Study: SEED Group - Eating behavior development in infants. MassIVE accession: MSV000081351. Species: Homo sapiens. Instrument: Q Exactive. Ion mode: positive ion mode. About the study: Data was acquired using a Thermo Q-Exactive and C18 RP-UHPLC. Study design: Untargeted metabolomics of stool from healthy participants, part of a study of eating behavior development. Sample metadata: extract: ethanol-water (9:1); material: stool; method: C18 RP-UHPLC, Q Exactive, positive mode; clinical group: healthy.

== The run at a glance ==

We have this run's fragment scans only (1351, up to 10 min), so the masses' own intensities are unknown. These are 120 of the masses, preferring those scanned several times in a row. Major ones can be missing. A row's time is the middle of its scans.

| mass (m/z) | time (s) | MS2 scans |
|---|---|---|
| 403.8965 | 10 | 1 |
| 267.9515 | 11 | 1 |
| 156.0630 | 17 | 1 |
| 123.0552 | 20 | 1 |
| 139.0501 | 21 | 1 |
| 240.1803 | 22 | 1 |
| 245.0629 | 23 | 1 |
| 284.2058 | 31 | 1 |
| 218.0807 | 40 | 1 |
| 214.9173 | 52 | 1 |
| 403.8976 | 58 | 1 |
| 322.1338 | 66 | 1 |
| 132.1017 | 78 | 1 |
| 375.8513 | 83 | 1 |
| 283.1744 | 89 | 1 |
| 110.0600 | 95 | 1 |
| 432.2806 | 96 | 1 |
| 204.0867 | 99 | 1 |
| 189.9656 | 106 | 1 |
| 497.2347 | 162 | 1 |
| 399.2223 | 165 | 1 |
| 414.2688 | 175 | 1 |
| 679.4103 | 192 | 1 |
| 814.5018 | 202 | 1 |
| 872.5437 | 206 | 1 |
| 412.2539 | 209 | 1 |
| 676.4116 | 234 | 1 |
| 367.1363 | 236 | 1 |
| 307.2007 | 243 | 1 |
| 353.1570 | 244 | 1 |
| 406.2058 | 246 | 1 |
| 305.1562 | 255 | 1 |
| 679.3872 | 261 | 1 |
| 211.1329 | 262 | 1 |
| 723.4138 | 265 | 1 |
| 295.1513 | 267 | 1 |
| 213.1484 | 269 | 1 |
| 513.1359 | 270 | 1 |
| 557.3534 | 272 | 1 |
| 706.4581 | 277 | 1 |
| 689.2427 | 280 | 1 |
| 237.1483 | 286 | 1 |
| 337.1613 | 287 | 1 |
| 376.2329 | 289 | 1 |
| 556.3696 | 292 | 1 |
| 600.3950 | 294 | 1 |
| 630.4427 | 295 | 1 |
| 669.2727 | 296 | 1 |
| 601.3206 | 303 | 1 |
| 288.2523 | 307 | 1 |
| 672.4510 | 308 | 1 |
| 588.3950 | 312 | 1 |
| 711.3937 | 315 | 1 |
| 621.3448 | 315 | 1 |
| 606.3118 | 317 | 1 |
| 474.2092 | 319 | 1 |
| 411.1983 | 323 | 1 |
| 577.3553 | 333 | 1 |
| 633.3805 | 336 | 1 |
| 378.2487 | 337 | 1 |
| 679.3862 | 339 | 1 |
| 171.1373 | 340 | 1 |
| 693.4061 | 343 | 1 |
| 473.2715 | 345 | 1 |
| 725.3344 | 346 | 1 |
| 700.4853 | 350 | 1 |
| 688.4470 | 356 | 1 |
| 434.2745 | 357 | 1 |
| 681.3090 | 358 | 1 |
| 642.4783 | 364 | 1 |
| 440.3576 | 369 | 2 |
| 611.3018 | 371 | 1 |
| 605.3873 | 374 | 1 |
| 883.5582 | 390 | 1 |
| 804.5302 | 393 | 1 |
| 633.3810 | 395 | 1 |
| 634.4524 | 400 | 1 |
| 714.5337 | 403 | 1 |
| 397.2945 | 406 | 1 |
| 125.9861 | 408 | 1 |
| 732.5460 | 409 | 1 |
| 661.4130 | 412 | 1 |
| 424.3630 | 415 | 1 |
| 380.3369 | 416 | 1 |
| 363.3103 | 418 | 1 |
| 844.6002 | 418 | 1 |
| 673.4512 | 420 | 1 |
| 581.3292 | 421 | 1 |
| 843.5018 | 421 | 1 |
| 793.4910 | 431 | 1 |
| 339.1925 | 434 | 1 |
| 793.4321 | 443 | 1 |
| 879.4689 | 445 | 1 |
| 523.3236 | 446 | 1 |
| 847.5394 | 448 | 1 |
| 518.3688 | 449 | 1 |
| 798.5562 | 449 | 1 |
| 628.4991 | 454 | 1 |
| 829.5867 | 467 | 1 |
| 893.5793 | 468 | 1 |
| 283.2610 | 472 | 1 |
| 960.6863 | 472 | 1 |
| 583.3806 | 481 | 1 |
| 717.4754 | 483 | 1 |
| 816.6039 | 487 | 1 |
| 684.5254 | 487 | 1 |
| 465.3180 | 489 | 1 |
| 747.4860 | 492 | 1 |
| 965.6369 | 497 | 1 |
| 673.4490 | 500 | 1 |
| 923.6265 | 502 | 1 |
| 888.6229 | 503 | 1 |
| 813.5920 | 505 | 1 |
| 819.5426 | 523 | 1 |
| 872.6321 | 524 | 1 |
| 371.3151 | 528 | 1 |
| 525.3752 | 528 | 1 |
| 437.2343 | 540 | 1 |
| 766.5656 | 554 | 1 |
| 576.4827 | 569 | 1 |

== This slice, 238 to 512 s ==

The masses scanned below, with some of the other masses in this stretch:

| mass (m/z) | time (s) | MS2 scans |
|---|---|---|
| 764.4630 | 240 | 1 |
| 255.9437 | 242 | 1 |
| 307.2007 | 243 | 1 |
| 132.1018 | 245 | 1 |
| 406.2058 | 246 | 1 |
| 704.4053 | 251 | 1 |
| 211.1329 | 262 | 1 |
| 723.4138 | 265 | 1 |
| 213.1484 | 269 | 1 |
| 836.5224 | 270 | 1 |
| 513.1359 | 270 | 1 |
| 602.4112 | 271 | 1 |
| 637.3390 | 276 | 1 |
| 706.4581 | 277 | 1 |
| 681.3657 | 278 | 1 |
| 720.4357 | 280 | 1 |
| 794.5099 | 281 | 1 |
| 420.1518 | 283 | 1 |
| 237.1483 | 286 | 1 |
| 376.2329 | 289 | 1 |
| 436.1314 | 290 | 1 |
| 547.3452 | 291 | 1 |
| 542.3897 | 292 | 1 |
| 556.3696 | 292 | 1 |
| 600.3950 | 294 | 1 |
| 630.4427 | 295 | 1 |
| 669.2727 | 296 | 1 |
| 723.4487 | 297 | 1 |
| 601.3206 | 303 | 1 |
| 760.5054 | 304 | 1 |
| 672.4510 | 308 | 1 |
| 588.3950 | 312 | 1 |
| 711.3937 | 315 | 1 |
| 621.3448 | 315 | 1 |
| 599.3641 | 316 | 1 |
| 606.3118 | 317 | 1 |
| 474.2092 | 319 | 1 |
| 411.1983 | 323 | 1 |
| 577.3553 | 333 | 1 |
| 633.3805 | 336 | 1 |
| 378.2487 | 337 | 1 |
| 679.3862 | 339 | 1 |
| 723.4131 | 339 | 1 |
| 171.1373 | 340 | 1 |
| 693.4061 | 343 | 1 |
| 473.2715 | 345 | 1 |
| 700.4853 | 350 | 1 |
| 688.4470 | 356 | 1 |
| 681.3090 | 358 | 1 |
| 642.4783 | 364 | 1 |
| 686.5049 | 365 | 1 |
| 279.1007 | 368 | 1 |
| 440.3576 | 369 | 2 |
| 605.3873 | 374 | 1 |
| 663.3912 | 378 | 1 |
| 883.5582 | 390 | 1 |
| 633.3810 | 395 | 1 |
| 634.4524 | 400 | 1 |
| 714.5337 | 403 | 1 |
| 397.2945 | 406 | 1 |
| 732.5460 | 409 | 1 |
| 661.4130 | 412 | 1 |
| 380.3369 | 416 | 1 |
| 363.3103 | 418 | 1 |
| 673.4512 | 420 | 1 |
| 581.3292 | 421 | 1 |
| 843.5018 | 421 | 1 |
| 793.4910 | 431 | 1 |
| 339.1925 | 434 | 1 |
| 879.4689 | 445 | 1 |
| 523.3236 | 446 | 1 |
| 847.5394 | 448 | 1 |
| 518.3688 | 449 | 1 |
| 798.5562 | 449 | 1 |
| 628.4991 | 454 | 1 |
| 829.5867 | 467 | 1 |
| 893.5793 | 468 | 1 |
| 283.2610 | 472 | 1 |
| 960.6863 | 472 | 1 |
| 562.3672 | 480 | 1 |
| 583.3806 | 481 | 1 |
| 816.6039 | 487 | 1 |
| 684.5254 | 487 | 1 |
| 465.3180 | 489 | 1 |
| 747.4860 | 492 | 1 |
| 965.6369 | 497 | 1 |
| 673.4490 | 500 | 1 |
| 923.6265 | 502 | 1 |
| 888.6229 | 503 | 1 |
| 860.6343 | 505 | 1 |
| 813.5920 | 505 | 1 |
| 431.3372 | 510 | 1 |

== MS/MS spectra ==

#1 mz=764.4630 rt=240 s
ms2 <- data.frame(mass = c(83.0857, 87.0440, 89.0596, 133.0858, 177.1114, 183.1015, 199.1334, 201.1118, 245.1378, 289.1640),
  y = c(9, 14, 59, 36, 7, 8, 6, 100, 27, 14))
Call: Best ion formula, uncertain: C34H70NO17+. (p = 0.67).
Fragment ions:
- m/z 83.0857 C6H11+
- m/z 87.0440 C4H7O2+
- m/z 89.0596 C4H9O2+
- m/z 177.1114 C8H17O4+
- m/z 183.1015 C10H15O3+
- m/z 199.1334 C11H19O3+
- m/z 201.1118 C10H17O4+
- m/z 245.1378 C12H21O5+
- m/z 289.1640 C14H25O6+
Candidates for C34H66O17 [M+NH4]+, with the chance of each:
- 17% O=C(O)CCCCCCC(=O)OCCOCCOCCOCCOCCOCCOCCOCCOCCOCCOCCOCCOCCO (in silico)
- 83% other

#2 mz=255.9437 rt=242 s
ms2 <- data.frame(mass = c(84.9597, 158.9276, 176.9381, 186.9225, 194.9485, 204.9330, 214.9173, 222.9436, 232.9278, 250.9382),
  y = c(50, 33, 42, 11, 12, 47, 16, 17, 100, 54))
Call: Likely inorganic or metal-containing ion. (p = 0.80)

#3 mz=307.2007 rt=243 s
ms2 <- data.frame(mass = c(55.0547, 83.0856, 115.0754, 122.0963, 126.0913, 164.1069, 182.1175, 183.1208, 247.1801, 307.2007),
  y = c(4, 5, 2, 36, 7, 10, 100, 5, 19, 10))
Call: Best ion formula, uncertain: C17H27N2O3+. (p = 0.51).
Fragment ions:
- m/z 83.0856 C6H11+
- m/z 122.0963 C8H12N+
- m/z 126.0913 C7H12NO+
- m/z 164.1069 C10H14NO+
- m/z 182.1175 C10H16NO2+
- m/z 247.1801 C15H23N2O+
- m/z 307.2007 precursor

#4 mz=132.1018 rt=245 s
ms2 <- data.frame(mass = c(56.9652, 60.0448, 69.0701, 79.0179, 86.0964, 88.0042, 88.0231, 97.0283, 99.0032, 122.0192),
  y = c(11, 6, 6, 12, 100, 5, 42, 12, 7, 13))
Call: [M+H]+ of C6H13NO2; a weak lead is Leucine, CC(C)CC(N)C(=O)O or something close to it. (p = 0.50). Class: Carboxylic acids and derivatives.
Fragment ions:
- m/z 60.0448 C2H6NO+
- m/z 69.0701 C5H9+
- m/z 86.0964 C5H12N+

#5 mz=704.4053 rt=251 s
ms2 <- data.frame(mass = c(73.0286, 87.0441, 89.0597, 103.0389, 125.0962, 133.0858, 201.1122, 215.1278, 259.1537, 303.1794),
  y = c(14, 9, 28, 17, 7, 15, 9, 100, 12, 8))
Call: Ion C31H62NO16+, likely [M+NH4]+ of C31H58O16; structure open. (p = 0.94). Class: Carboxylic acids and derivatives.
Fragment ions:
- m/z 73.0286 C3H5O2+
- m/z 87.0441 C4H7O2+
- m/z 89.0597 C4H9O2+
- m/z 103.0389 C4H7O3+
- m/z 125.0962 C8H13O+
- m/z 201.1122 C10H17O4+
- m/z 215.1278 C11H19O4+
- m/z 259.1537 C13H23O5+
- m/z 303.1794 C15H27O6+
Candidates for C31H58O16 [M+NH4]+, with the chance of each:
- 22% O=C(O)CCCCCCCC(=O)OCCOCCOCCOCCOCCOCCOCCOCCOCCOCCOCC(=O)O (in silico)
- 78% other

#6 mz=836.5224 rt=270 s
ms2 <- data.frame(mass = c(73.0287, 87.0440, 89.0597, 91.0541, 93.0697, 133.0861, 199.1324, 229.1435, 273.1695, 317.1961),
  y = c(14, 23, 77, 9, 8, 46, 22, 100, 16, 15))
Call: Best ion formula, uncertain: C44H74N3O12+. Another ion of the same compound would help confirm this. (p = 0.69).
Fragment ions:
- m/z 73.0287 C3H5O2+
- m/z 87.0440 C4H7O2+
- m/z 91.0541 C7H7+
- m/z 93.0697 C7H9+
- m/z 199.1324 C11H19O3+
- m/z 229.1435 C12H21O4+
- m/z 273.1695 C14H25O5+
- m/z 317.1961 C16H29O6+

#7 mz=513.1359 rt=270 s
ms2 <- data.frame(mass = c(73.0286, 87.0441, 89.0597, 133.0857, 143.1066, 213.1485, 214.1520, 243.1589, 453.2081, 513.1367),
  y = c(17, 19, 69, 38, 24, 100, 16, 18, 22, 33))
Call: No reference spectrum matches. No formula scored well. By mass alone: 143.1066 C8H15O2+, 89.0597 C4H9O2+, 87.0441 C4H7O2+, 73.0286 C3H5O2+.

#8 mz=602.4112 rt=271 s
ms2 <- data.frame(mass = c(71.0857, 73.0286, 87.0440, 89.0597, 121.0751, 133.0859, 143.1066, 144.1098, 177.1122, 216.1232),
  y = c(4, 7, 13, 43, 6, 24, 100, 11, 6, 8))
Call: Ion C28H60NO12+, likely [M+NH4]+ of C28H56O12; structure open. (p = 0.99).
Fragment ions:
- m/z 71.0857 C5H11+
- m/z 73.0286 C3H5O2+
- m/z 87.0440 C4H7O2+
- m/z 89.0597 C4H9O2+
- m/z 143.1066 C8H15O2+
- m/z 177.1122 C8H17O4+
- m/z 216.1232 C10H18NO4+
Candidates for C28H56O12 [M+NH4]+, with the chance of each:
- 43% CCCCCC(=O)OCCOCCOCCOCCOCCOCCOCCOCCOCCOCCOCC
- 57% other

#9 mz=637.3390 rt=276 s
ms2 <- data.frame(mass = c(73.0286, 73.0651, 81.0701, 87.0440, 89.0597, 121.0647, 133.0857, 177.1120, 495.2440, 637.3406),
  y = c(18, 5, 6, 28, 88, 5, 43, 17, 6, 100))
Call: Ion C28H54NaO14+, likely [M+Na]+ of C28H54O14; structure open. (p = 0.87). Class: Carboxylic acids and derivatives. Another ion of the same compound would help confirm this.
Fragment ions:
- m/z 73.0286 C3H5O2+
- m/z 73.0651 C4H9O+
- m/z 81.0701 C6H9+
- m/z 87.0440 C4H7O2+
- m/z 89.0597 C4H9O2+
- m/z 121.0647 C8H9O+
- m/z 177.1120 C8H17O4+
- m/z 495.2440 C22H39O12+
- m/z 637.3406 precursor

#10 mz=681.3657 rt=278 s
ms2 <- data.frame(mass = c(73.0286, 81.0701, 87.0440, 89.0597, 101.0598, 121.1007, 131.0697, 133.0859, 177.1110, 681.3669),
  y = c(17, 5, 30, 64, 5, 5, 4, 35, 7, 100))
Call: Tentatively CCCCCC(=O)OCCOCCOCCOCCOCCOCCOCCOCCOCCOCCOCCOCC(=O)O (C30H58O15, [M+Na]+). Another ion of the same compound would help confirm this. (p = 0.58).
Fragment ions:
- m/z 73.0286 C3H5O2+
- m/z 81.0701 C6H9+
- m/z 87.0440 C4H7O2+
- m/z 89.0597 C4H9O2+
- m/z 101.0598 C5H9O2+
- m/z 121.1007 C9H13+
- m/z 131.0697 C6H11O3+
- m/z 681.3669 precursor

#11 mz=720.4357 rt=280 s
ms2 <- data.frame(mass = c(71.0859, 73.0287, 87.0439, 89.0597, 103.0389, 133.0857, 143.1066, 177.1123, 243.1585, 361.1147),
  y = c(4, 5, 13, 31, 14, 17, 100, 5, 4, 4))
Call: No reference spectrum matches. Formula candidates: C36H66NO11S+ 0.30. By mass alone: 143.1066 C8H15O2+, 103.0389 C4H7O3+, 89.0597 C4H9O2+, 87.0439 C4H7O2+.

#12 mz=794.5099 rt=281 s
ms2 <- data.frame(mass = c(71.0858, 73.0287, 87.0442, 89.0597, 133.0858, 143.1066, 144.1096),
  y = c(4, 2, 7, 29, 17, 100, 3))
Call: Ion C36H76NO17+, likely [M+NH4]+ of C36H72O17; structure open. (p = 0.95).
Fragment ions:
- m/z 71.0858 C5H11+
- m/z 87.0442 C4H7O2+
- m/z 89.0597 C4H9O2+
- m/z 143.1066 C8H15O2+
Candidates for C36H72O17 [M+NH4]+, with the chance of each:
- 15% CCCCCC(=O)OCCOCCOCCOCCOCCOCCOCCOCCOCCOCCOCCOCCOCCOCCOCCO (in silico)
- 7% CCC(C)(C)C(=O)OCCOCCOCCOCCOCCOCCOCCOCCOCCOCCOCCOCCOCCOCCOCCO
- 78% other

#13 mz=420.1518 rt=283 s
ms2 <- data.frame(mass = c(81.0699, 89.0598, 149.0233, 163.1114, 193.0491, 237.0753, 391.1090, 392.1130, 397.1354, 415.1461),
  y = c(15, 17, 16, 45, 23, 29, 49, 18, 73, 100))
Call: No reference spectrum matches. No formula scored well. By mass alone: 89.0598 C4H9O2+, 81.0699 C6H9+.

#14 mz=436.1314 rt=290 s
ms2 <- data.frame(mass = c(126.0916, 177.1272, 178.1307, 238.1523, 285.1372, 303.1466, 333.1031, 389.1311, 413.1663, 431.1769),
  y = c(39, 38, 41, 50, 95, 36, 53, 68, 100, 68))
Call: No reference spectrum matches. No formula scored well. By mass alone: 126.0916 C7H12NO+.

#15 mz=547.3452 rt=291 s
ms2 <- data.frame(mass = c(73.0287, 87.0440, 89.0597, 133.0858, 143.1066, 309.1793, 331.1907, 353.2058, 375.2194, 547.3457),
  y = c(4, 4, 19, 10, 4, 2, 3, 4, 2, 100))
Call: Ion C26H52NaO10+, likely [M+Na]+ of C26H52O10; structure open. (p = 0.93). Class: Fatty Acyls. Another ion of the same compound would help confirm this.
Fragment ions:
- m/z 73.0287 C3H5O2+
- m/z 87.0440 C4H7O2+
- m/z 89.0597 C4H9O2+
- m/z 143.1066 C8H15O2+
- m/z 547.3457 precursor

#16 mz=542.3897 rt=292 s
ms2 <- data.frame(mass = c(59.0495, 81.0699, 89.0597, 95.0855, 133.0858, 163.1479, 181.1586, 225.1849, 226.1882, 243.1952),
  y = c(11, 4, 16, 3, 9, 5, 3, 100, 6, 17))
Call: Comes out with scan 15, and together they fit one molecule, C26H52O10, as [M+Na]+ there and [M+NH4]+ here. So this ion is probably C26H56NO10+.
Fragment ions:
- m/z 59.0495 C3H7O+
- m/z 89.0597 C4H9O2+
- m/z 163.1479 C12H19+
- m/z 225.1849 C14H25O2+
- m/z 243.1952 C14H27O3+
Candidates for C26H52O10 [M+NH4]+, with the chance of each:
- 12% O=C(CCCCCCCCCCCO)OCCOCCOCCOCCOCCOCCOCCO (in silico)
- 88% other

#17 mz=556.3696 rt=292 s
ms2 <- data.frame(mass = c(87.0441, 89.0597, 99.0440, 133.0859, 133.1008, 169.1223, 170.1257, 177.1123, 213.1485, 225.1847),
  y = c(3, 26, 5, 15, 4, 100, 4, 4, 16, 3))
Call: Ion C26H54NO11+, likely [M+NH4]+ of C26H50O11; structure open. (p = 0.95).
Fragment ions:
- m/z 89.0597 C4H9O2+
- m/z 99.0440 C5H7O2+
- m/z 169.1223 C10H17O2+
- m/z 177.1123 C8H17O4+
- m/z 213.1485 C12H21O3+
Candidates for C26H50O11 [M+NH4]+, with the chance of each:
- 10% C=CCCCCCC(=O)OCCOCCOCCOCCOCCOCCOCCOCCOCCO (in silico)
- 90% other

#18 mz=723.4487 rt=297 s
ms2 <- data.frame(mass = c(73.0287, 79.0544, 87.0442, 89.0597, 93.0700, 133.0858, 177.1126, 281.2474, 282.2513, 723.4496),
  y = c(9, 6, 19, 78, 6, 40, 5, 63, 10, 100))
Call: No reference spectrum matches. No formula scored well. By mass alone: 93.0700 C7H9+, 89.0597 C4H9O2+, 87.0442 C4H7O2+, 79.0544 C6H7+, 73.0287 C3H5O2+.

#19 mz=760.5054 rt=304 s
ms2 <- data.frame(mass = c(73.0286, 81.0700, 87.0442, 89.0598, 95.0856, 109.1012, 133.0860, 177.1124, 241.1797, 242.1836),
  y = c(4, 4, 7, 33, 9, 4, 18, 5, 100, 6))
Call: Ion C36H74NO15+, likely [M+NH4]+ of C36H70O15; structure open. (p = 0.93).
Fragment ions:
- m/z 81.0700 C6H9+
- m/z 87.0442 C4H7O2+
- m/z 89.0598 C4H9O2+
- m/z 95.0856 C7H11+
- m/z 177.1124 C8H17O4+
- m/z 241.1797 C14H25O3+

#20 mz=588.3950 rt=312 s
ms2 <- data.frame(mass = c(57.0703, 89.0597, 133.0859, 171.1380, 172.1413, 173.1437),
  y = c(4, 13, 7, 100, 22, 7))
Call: Ion C27H58NO12+, likely [M+NH4]+ of C27H54O12; structure open. (p = 0.97). Class: Glycerolipids.
Fragment ions:
- m/z 89.0597 C4H9O2+
- m/z 171.1380 C10H19O2+
Candidates for C27H54O12 [M+NH4]+, with the chance of each:
- 48% CCCCCCCC(=O)OCCOCCOCCOCCOCC(O)COCCOCCOCCOCCO
- 8% CCCCCCCC(=O)OCCOCCOCCOCCOCCOCCOCCOCCOCC(O)CO
- 44% other

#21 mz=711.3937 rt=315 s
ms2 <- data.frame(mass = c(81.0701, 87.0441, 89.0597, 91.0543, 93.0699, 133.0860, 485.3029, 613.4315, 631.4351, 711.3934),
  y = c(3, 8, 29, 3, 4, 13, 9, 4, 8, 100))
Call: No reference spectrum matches. No formula scored well. Neutral losses: SO3 to 631.4351. By mass alone: 93.0699 C7H9+, 91.0543 C7H7+, 89.0597 C4H9O2+, 87.0441 C4H7O2+, 81.0701 C6H9+.

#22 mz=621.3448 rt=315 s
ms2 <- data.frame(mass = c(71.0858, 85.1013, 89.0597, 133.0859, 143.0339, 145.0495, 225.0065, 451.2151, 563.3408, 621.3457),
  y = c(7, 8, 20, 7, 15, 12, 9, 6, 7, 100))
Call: Best ion formula, uncertain: C28H54NaO13+. (p = 0.67).
Fragment ions:
- m/z 71.0858 C5H11+
- m/z 85.1013 C6H13+
- m/z 89.0597 C4H9O2+
- m/z 143.0339 C6H7O4+
- m/z 145.0495 C6H9O4+
- m/z 621.3457 precursor
Candidates for C28H54O13 [M+Na]+, with the chance of each:
- 38% CCCCCCCC(=O)OCCOCCOCCOCCOCCOCCOCCOCCOCCOCC(=O)O
- 9% CCCCC(CC)C(=O)OCCOCCOCCOCCOCCOCCOCCOCCOCCOCC(=O)O
- 53% other

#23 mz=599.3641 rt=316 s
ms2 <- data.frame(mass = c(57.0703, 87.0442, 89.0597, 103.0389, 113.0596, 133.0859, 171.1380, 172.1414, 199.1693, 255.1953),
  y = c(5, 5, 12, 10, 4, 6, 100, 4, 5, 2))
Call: The ion is C28H55O13+. (p = 0.97).
Fragment ions:
- m/z 57.0703 C4H9+
- m/z 87.0442 C4H7O2+
- m/z 89.0597 C4H9O2+
- m/z 103.0389 C4H7O3+
- m/z 171.1380 C10H19O2+
- m/z 199.1693 C12H23O2+

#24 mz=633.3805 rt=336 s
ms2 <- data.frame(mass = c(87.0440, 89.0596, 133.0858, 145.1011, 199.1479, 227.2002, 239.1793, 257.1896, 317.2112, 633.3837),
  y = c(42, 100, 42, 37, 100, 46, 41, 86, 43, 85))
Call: Ion C30H58NaO12+, likely [M+Na]+ of C30H58O12; structure open. Another ion of the same compound would help confirm this. (p = 0.72).
Fragment ions:
- m/z 87.0440 C4H7O2+
- m/z 89.0596 C4H9O2+
- m/z 145.1011 C11H13+
- m/z 199.1479 C15H19+
- m/z 227.2002 C14H27O2+
- m/z 239.1793 C18H23+
- m/z 257.1896 C18H25O+
- m/z 317.2112 C20H29O3+
- m/z 633.3837 precursor

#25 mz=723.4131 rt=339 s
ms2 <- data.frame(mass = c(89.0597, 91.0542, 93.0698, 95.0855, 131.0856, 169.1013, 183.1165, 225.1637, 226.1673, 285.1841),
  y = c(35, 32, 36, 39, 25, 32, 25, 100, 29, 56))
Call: Ion C33H64NaO15+, likely [M+Na]+ of C33H64O15; structure open. Another ion of the same compound would help confirm this. (p = 0.87).
Fragment ions:
- m/z 89.0597 C4H9O2+
- m/z 91.0542 C7H7+
- m/z 93.0698 C7H9+
- m/z 95.0855 C7H11+
- m/z 131.0856 C10H11+
- m/z 169.1013 C13H13+
- m/z 183.1165 C14H15+
- m/z 225.1637 C17H21+
- m/z 285.1841 C19H25O2+

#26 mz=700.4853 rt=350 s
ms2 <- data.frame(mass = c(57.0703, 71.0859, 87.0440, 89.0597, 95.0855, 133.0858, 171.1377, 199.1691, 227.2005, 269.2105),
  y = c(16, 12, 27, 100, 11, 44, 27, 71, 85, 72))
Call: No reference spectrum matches. No formula scored well. By mass alone: 95.0855 C7H11+, 89.0597 C4H9O2+, 87.0440 C4H7O2+, 71.0859 C5H11+, 57.0703 C4H9+.

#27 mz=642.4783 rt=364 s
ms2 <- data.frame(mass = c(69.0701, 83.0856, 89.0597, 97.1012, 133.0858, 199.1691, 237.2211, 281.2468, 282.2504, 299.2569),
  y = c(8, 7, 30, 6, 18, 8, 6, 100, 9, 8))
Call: Ion C32H68NO11+, likely [M+NH4]+ of C32H64O11; structure open. (p = 1.00).
Fragment ions:
- m/z 69.0701 C5H9+
- m/z 83.0856 C6H11+
- m/z 89.0597 C4H9O2+
- m/z 97.1012 C7H13+
- m/z 199.1691 C12H23O2+
- m/z 237.2211 C16H29O+
- m/z 281.2468 C18H33O2+
- m/z 299.2569 C18H35O3+

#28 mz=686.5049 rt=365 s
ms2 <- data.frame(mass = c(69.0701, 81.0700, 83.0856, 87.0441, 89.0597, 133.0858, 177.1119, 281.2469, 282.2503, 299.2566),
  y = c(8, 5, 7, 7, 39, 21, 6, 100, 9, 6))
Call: Best ion formula, uncertain: C34H72NO12+. This scan alone may not settle the call. (p = 0.70).
Fragment ions:
- m/z 69.0701 C5H9+
- m/z 81.0700 C6H9+
- m/z 83.0856 C6H11+
- m/z 87.0441 C4H7O2+
- m/z 89.0597 C4H9O2+
- m/z 177.1119 C8H17O4+
- m/z 281.2469 C18H33O2+
- m/z 299.2566 C18H35O3+
Candidates for C34H68O12 [M+NH4]+, with the chance of each:
- 16% CCCCCCCCCC(=O)OCCOCCOCCOCCOCCOCCOCCOCCOCCOCCOCCCC
- 3% CCCCCCCCCCCCCC(=O)OCCOCCOCCOCCOCCOCCOCCOCCOCCOCCO
- 81% other

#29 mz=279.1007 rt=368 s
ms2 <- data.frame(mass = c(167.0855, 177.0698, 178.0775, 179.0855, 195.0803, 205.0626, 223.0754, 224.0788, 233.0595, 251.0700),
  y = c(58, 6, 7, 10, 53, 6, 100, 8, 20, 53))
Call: Ion C18H15O3+, likely [M+H]+ of C18H14O3; structure open. (p = 0.97).
Fragment ions:
- m/z 167.0855 C13H11+
- m/z 177.0698 C14H9+
- m/z 179.0855 C14H11+
- m/z 195.0803 C14H11O+
- m/z 223.0754 C15H11O2+
- m/z 233.0595 C16H9O2+
- m/z 251.0700 C16H11O3+
Candidates for C18H14O3 [M+H]+, with the chance of each:
- 34% 2-ethoxy-3-phenylnaphthalene-1,4-dione, CCOC1=C(c2ccccc2)C(=O)c2ccccc2C1=O
- 12% 2-ethoxy-6-phenylnaphthalene-1,4-dione, CCOC1=CC(=O)c2cc(-c3ccccc3)ccc2C1=O
- 5% 2-(4-ethoxyphenyl)naphthalene-1,4-dione, CCOc1ccc(C2=CC(=O)c3ccccc3C2=O)cc1
- 3% 2-ethoxy-5-phenylnaphthalene-1,4-dione, CCOC1=CC(=O)c2c(cccc2-c2ccccc2)C1=O
- 46% other

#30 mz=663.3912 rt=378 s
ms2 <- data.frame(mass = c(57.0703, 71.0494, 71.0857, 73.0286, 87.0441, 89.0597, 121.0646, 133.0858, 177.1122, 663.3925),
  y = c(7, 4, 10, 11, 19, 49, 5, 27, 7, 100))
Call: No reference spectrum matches. Formula candidates: C40H55O8+ 0.10. By mass alone: 89.0597 C4H9O2+, 87.0441 C4H7O2+, 73.0286 C3H5O2+, 71.0857 C5H11+, 71.0494 C4H7O+, 57.0703 C4H9+.

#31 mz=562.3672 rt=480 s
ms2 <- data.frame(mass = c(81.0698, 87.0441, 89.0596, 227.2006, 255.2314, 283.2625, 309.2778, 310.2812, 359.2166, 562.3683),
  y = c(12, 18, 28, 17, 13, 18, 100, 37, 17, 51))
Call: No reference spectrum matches. No formula scored well. By mass alone: 89.0596 C4H9O2+, 87.0441 C4H7O2+, 81.0698 C6H9+.

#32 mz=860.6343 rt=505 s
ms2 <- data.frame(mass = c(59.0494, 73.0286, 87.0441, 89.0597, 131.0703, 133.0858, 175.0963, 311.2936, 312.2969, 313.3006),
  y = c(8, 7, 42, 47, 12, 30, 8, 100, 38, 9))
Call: Best ion formula, uncertain: C43H90NO15+. This spectrum alone may not be enough to confirm it. (p = 0.52).
Fragment ions:
- m/z 59.0494 C3H7O+
- m/z 73.0286 C3H5O2+
- m/z 87.0441 C4H7O2+
- m/z 89.0597 C4H9O2+
- m/z 131.0703 C6H11O3+
- m/z 175.0963 C8H15O4+
- m/z 311.2936 C20H39O2+

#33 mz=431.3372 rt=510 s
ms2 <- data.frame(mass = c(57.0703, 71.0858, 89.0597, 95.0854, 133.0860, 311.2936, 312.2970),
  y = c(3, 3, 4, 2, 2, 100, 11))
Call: Ion C24H47O6+, likely [M+H]+ of C24H46O6; structure open. (p = 0.71).
Fragment ions:
- m/z 311.2936 C20H39O2+
Candidates for C24H46O6 [M+H]+, with the chance of each:
- 9% Sorbitan stearate, CCCCCCCCCCCCCCCCCC(=O)OCC(O)C1OCC(O)C1O
- 9% 2-[2-(2-octadecanoyloxyethoxy)ethoxy]acetic acid, CCCCCCCCCCCCCCCCCC(=O)OCCOCCOCC(=O)O
- 82% other

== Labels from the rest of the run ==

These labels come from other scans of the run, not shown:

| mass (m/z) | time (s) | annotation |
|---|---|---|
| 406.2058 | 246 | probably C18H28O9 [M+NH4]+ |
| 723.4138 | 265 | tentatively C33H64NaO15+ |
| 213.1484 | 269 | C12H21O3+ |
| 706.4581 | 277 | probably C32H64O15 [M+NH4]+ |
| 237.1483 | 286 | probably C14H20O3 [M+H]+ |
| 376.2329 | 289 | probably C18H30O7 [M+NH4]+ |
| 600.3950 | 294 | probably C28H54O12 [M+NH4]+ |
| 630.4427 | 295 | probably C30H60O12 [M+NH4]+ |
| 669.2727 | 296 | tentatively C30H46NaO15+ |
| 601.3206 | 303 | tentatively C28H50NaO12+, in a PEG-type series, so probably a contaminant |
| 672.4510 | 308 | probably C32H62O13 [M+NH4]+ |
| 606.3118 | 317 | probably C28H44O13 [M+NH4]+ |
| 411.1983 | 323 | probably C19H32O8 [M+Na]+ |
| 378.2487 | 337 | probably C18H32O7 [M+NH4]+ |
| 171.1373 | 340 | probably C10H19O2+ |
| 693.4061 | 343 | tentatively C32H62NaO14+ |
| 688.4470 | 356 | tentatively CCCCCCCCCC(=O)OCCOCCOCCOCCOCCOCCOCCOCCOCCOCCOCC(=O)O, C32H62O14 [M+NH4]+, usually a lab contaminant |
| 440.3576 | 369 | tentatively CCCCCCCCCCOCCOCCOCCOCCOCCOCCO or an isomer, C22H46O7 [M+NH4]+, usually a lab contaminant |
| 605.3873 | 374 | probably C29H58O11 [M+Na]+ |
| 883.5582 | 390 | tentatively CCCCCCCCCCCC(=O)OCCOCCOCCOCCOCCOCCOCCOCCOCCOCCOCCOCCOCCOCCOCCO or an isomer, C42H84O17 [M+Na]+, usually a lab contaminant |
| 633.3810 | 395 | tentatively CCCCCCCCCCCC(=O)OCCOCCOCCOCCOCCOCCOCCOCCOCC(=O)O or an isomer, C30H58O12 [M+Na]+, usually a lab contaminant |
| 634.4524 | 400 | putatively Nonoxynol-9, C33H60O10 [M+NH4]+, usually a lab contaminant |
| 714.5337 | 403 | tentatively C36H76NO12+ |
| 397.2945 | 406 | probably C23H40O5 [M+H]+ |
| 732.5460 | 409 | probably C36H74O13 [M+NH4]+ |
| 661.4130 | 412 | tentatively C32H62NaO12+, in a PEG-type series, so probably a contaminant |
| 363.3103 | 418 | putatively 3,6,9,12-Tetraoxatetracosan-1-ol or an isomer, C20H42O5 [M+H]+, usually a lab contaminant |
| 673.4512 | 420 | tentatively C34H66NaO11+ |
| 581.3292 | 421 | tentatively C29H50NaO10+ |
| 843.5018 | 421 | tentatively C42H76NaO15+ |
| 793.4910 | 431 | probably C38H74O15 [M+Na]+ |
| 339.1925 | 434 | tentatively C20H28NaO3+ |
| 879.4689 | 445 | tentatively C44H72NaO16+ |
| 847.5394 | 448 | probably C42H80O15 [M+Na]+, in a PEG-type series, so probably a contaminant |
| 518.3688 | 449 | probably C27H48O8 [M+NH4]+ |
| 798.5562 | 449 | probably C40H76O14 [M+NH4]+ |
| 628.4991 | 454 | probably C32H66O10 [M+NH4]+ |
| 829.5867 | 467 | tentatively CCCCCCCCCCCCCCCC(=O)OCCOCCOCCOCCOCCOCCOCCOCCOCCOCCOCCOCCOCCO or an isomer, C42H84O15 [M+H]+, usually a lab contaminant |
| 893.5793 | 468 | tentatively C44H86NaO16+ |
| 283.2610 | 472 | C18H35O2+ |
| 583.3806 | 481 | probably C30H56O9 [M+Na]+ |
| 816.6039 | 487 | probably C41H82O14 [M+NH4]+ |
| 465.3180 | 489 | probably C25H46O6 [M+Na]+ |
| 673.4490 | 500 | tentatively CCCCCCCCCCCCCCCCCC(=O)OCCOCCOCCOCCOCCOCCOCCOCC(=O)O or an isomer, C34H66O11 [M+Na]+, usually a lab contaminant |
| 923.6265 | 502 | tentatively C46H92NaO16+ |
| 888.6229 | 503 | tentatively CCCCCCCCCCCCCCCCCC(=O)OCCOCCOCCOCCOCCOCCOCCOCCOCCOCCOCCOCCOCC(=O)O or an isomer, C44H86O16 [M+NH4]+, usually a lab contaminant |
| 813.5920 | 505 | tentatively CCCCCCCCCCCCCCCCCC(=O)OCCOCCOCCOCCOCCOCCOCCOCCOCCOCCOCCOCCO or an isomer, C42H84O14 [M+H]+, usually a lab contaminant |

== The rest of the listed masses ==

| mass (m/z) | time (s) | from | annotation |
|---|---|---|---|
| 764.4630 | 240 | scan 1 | tentatively C34H70NO17+ |
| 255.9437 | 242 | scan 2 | probably an inorganic or metal-containing ion |
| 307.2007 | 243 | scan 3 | tentatively C17H27N2O3+ |
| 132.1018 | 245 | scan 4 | tentatively Leucine or an isomer, C6H13NO2 [M+H]+ |
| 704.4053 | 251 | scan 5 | probably C31H58O16 [M+NH4]+ |
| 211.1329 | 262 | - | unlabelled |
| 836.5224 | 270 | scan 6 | tentatively C44H74N3O12+ |
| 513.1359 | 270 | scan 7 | unlabelled |
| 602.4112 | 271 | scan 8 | probably C28H56O12 [M+NH4]+ |
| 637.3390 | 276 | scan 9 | probably C28H54O14 [M+Na]+ |
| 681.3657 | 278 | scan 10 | tentatively CCCCCC(=O)OCCOCCOCCOCCOCCOCCOCCOCCOCCOCCOCCOCC(=O)O, C30H58O15 [M+Na]+, usually a lab contaminant |
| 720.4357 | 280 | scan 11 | unlabelled |
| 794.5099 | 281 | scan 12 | probably C36H72O17 [M+NH4]+ |
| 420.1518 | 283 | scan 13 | unlabelled |
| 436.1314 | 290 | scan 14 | unlabelled |
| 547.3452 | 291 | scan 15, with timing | probably [M+Na]+ of the molecule that gives 542.3897 (C26H52O10) |
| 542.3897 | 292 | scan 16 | probably C26H52O10 [M+NH4]+ |
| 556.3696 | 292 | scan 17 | probably C26H50O11 [M+NH4]+ |
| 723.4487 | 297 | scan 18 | unlabelled |
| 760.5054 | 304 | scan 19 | probably C36H70O15 [M+NH4]+ |
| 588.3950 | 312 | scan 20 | probably C27H54O12 [M+NH4]+ |
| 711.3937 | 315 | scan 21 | unlabelled |
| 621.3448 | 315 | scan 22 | tentatively C28H54NaO13+ |
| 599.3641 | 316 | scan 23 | C28H55O13+ |
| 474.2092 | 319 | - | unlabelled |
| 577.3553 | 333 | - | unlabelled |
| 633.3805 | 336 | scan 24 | probably C30H58O12 [M+Na]+ |
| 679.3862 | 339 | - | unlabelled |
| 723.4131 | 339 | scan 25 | probably C33H64O15 [M+Na]+ |
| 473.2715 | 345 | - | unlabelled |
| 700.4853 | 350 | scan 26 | unlabelled |
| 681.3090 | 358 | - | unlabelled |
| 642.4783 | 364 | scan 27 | probably C32H64O11 [M+NH4]+ |
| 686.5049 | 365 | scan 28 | tentatively C34H72NO12+ |
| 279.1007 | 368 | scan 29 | probably C18H14O3 [M+H]+ |
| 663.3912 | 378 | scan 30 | unlabelled |
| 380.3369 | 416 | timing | probably [M+NH4]+ of the molecule that gives 363.3103 (putatively 3,6,9,12-Tetraoxatetracosan-1-ol or an isomer), usually a lab contaminant |
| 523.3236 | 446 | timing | probably [M+Na]+ of the molecule that gives 518.3688 (C27H48O8) |
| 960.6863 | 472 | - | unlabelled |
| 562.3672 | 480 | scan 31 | unlabelled |
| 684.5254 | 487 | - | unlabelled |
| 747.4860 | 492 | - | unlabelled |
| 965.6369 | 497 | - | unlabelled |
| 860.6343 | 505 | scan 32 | tentatively C43H90NO15+ |
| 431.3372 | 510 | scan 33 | probably C24H46O6 [M+H]+ |

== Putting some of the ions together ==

- At 292 s, 2 masses probably come from one molecule, C26H52O10: 542.3897 [M+NH4]+ and 547.3452 [M+Na]+.
- At 418 s, 2 masses probably come from one molecule, putatively 3,6,9,12-Tetraoxatetracosan-1-ol or an isomer (C20H42O5), usually a lab contaminant: 363.3103 [M+H]+ and 380.3369 [M+NH4]+.
- At 449 s, 2 masses probably come from one molecule, C27H48O8: 518.3688 [M+NH4]+ and 523.3236 [M+Na]+.